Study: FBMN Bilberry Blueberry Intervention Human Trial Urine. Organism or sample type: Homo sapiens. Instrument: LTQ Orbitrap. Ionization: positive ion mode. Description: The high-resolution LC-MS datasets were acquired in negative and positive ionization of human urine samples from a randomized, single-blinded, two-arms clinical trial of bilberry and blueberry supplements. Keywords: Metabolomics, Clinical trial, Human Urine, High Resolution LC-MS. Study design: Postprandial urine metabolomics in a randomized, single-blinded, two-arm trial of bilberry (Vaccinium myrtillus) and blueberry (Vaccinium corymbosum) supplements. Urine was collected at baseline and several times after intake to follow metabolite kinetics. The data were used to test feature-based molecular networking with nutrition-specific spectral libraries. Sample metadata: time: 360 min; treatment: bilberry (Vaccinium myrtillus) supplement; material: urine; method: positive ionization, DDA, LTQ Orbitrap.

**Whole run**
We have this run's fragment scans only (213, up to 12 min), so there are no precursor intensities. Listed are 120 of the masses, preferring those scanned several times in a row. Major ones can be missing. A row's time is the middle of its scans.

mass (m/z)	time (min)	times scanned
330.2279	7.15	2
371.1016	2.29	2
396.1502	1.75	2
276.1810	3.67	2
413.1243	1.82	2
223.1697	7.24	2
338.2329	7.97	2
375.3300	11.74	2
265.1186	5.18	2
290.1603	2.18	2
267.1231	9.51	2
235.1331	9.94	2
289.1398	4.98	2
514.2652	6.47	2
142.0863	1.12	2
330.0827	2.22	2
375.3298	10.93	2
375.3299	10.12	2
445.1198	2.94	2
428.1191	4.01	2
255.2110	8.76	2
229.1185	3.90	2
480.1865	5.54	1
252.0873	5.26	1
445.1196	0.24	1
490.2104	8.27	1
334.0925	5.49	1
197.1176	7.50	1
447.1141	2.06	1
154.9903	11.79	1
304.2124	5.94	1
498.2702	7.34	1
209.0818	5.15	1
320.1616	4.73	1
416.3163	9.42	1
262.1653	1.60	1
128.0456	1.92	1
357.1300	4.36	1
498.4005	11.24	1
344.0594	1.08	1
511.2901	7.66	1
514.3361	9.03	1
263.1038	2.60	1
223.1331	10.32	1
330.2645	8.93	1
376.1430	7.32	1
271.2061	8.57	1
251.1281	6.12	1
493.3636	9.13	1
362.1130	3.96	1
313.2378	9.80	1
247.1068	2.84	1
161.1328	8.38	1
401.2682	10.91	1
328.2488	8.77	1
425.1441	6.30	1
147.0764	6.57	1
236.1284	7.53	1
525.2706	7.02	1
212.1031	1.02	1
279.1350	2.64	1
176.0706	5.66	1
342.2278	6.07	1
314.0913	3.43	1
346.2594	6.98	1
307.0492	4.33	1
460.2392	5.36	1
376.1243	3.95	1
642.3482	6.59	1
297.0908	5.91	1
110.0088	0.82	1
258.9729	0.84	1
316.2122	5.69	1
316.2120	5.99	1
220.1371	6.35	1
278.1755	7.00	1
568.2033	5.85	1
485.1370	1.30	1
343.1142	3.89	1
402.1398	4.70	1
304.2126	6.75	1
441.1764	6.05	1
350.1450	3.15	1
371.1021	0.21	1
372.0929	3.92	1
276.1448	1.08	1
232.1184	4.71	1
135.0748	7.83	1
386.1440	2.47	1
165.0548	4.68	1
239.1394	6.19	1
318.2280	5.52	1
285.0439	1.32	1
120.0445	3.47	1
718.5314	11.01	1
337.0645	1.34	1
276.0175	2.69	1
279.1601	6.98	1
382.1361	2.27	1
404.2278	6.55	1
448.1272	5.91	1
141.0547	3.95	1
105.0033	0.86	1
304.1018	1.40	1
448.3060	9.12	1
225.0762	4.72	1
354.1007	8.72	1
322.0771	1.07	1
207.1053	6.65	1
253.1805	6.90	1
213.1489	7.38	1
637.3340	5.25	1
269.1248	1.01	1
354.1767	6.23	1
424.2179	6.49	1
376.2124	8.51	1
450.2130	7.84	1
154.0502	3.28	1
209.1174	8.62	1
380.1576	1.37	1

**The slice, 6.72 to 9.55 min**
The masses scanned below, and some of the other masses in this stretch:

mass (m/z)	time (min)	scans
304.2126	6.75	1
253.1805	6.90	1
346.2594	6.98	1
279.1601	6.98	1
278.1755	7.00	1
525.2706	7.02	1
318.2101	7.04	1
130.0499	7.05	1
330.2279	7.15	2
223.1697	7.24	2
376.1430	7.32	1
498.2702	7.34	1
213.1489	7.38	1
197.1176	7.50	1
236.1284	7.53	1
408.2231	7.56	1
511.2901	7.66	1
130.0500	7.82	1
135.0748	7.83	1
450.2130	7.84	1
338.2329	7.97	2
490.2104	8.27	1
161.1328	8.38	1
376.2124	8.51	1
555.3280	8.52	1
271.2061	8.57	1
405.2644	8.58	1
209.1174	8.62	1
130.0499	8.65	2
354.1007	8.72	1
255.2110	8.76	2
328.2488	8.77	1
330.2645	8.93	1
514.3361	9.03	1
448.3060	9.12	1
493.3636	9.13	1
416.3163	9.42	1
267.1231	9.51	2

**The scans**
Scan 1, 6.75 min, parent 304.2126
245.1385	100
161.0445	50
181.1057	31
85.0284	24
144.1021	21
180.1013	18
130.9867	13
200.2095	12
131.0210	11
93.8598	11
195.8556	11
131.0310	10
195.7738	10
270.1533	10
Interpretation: Ion C15H30NO5+, likely [M+H]+ of C15H29NO5; structure open. This scan alone may not settle the call.

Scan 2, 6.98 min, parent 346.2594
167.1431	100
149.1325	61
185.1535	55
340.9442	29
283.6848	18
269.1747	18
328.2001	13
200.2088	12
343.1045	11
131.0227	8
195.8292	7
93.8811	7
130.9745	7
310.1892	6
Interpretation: Tentative formulas, best first: C18H36NO5+, score 0.32.

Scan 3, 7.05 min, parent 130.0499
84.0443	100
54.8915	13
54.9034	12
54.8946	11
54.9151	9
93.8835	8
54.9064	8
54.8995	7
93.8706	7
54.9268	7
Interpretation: The ion is C5H8NO3+. Likely class: Carboxylic acids and derivatives.
Ranked candidates:
Pyroglutamic acid, O=C1CCC(C(=O)O)N1 as [M+H]+ 10%
4-hydroxy-2,3-dihydro-1H-pyrrole-2-carboxylic acid, O=C(O)C1CC(O)=CN1 as [M+H]+ 10%
glutamic acid, NC(CCC(=O)O)C(=O)O as [M+H-H2O]+ 7%
1-formylazetidine-2-carboxylic acid, O=CN1CCC1C(=O)O as [M+H]+ 6%
something else 67%

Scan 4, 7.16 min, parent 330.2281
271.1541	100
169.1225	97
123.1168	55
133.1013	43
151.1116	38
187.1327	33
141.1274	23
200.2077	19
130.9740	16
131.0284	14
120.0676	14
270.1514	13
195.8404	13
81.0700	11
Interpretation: The ion is C17H32NO5+.

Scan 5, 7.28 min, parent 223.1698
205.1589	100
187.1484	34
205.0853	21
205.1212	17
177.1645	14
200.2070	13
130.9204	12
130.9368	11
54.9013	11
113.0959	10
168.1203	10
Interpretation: The ion is C14H23O2+.

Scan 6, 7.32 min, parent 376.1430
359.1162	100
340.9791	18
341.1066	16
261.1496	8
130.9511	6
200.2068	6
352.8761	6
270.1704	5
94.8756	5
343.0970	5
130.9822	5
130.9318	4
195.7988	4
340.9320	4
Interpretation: Neutral losses: NH3 to 359.1162, H2O + NH3 to 341.1066.

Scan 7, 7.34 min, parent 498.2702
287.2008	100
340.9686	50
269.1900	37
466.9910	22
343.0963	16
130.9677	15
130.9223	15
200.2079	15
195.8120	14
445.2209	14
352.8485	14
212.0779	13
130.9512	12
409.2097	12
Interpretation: Tentative composition C25H40NO9+. Some main peaks are unassigned, so the spectrum may be mixed.

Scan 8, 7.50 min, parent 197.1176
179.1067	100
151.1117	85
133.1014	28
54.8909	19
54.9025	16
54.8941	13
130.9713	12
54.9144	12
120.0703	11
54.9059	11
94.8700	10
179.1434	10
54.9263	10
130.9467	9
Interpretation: The ion is C11H17O3+.
Ranked candidates for C11H16O3 [M+H]+:
Loliolide, CC1(C)CC(O)CC2(C)OC(=O)C=C12 34%
something else 66%

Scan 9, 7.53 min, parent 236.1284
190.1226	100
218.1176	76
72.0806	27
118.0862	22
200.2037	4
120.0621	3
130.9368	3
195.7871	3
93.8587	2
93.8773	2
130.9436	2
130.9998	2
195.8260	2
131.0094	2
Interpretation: Ion C13H18NO3+, likely [M+H]+ of C13H17NO3; structure open.

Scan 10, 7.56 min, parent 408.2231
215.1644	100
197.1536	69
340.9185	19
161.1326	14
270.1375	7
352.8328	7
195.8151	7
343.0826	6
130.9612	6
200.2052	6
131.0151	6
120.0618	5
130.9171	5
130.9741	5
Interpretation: Tentative composition C18H34NO9+.

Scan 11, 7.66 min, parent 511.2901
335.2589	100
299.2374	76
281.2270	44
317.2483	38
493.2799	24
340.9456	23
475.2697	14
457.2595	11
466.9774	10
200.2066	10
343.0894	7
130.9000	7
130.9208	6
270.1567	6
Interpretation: Ion C27H43O9+, likely [M+H]+ of C27H42O9; structure open.

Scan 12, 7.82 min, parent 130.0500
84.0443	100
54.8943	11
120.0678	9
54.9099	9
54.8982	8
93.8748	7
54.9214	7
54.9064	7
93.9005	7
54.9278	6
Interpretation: The ion is C5H8NO3+. Likely class: Carboxylic acids and derivatives.
Ranked candidates:
Pyroglutamic acid, O=C1CCC(C(=O)O)N1 as [M+H]+ 10%
4-hydroxy-2,3-dihydro-1H-pyrrole-2-carboxylic acid, O=C(O)C1CC(O)=CN1 as [M+H]+ 10%
glutamic acid, NC(CCC(=O)O)C(=O)O as [M+H-H2O]+ 7%
1-formylazetidine-2-carboxylic acid, O=CN1CCC1C(=O)O as [M+H]+ 6%
something else 67%

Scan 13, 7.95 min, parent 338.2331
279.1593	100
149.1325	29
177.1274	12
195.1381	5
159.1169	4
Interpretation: The ion is C19H32NO4+. Likely class: Fatty Acyls.

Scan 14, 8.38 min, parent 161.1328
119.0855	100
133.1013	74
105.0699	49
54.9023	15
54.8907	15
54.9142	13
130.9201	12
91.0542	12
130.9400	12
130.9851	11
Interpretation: The ion is C12H17+.
Ranked candidates for C12H18O [M+H-H2O]+:
1-ethenyl-2-methyl-5-prop-1-en-2-ylcyclohex-2-en-1-ol, C=CC1(O)CC(C(=C)C)CC=C1C 26%
CC1(C)C2CC=C(C3(O)CC3)C1C2 18%
3-(6,6-dimethyl-2-bicyclo[3.1.1]hept-2-enyl)prop-2-en-1-ol, CC1(C)C2CC=C(C=CCO)C1C2 7%
2-ethenyl-6-ethylidenebicyclo[2.2.2]octan-2-ol, C=CC1(O)CC2CCC1C(=CC)C2 7%
something else 42%

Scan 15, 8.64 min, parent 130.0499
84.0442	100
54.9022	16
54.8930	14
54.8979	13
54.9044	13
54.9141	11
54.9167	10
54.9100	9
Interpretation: The ion is C5H8NO3+. Likely class: Carboxylic acids and derivatives.
Ranked candidates:
Pyroglutamic acid, O=C1CCC(C(=O)O)N1 as [M+H]+ 10%
4-hydroxy-2,3-dihydro-1H-pyrrole-2-carboxylic acid, O=C(O)C1CC(O)=CN1 as [M+H]+ 10%
glutamic acid, NC(CCC(=O)O)C(=O)O as [M+H-H2O]+ 7%
1-formylazetidine-2-carboxylic acid, O=CN1CCC1C(=O)O as [M+H]+ 6%
something else 67%

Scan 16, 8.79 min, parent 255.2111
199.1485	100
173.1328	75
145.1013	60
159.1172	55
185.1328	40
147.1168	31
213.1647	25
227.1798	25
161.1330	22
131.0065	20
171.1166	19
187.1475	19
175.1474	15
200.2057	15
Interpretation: The ion is C19H27+.

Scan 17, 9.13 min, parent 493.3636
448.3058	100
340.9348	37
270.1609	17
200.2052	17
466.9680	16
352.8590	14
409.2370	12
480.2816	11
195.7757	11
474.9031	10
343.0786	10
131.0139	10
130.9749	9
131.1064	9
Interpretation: Neutral losses: C2H7N to 448.3058.

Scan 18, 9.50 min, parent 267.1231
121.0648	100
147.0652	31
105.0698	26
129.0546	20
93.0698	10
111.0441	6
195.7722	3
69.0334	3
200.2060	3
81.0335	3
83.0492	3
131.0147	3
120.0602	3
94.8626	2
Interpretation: The ion is C14H19O5+.

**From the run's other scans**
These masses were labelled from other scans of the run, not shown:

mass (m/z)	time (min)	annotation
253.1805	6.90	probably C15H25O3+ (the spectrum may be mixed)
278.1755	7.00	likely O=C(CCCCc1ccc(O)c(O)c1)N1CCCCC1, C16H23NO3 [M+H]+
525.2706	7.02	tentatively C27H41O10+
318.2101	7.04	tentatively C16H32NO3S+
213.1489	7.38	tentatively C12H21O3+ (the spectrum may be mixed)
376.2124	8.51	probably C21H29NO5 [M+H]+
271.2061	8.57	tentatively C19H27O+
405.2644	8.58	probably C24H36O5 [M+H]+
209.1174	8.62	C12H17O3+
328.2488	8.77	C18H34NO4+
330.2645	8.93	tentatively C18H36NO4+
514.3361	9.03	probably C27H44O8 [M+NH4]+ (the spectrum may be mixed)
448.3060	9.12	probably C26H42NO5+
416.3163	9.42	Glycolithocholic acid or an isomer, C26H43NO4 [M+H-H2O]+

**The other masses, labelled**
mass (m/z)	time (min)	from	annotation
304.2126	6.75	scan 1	probably C15H29NO5 [M+H]+
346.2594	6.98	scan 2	unknown
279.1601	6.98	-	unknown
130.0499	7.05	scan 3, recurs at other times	C5H8NO3+ (perhaps background, or a peak's tail)
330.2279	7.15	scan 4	C17H32NO5+
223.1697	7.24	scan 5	C14H23O2+
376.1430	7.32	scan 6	unknown
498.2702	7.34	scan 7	tentatively C25H40NO9+ (the spectrum may be mixed)
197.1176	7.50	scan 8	C11H17O3+
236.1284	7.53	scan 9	probably C13H17NO3 [M+H]+
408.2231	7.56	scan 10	tentatively C18H34NO9+
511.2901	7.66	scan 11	probably C27H42O9 [M+H]+
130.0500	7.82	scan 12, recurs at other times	C5H8NO3+ (perhaps background, or a peak's tail)
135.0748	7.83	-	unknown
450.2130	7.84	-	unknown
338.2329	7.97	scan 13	C19H32NO4+
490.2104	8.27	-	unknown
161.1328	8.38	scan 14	C12H17+
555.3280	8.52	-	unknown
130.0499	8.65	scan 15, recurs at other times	C5H8NO3+ (perhaps background, or a peak's tail)
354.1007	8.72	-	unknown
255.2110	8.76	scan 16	C19H27+
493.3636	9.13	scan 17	unknown
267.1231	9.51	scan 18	C14H19O5+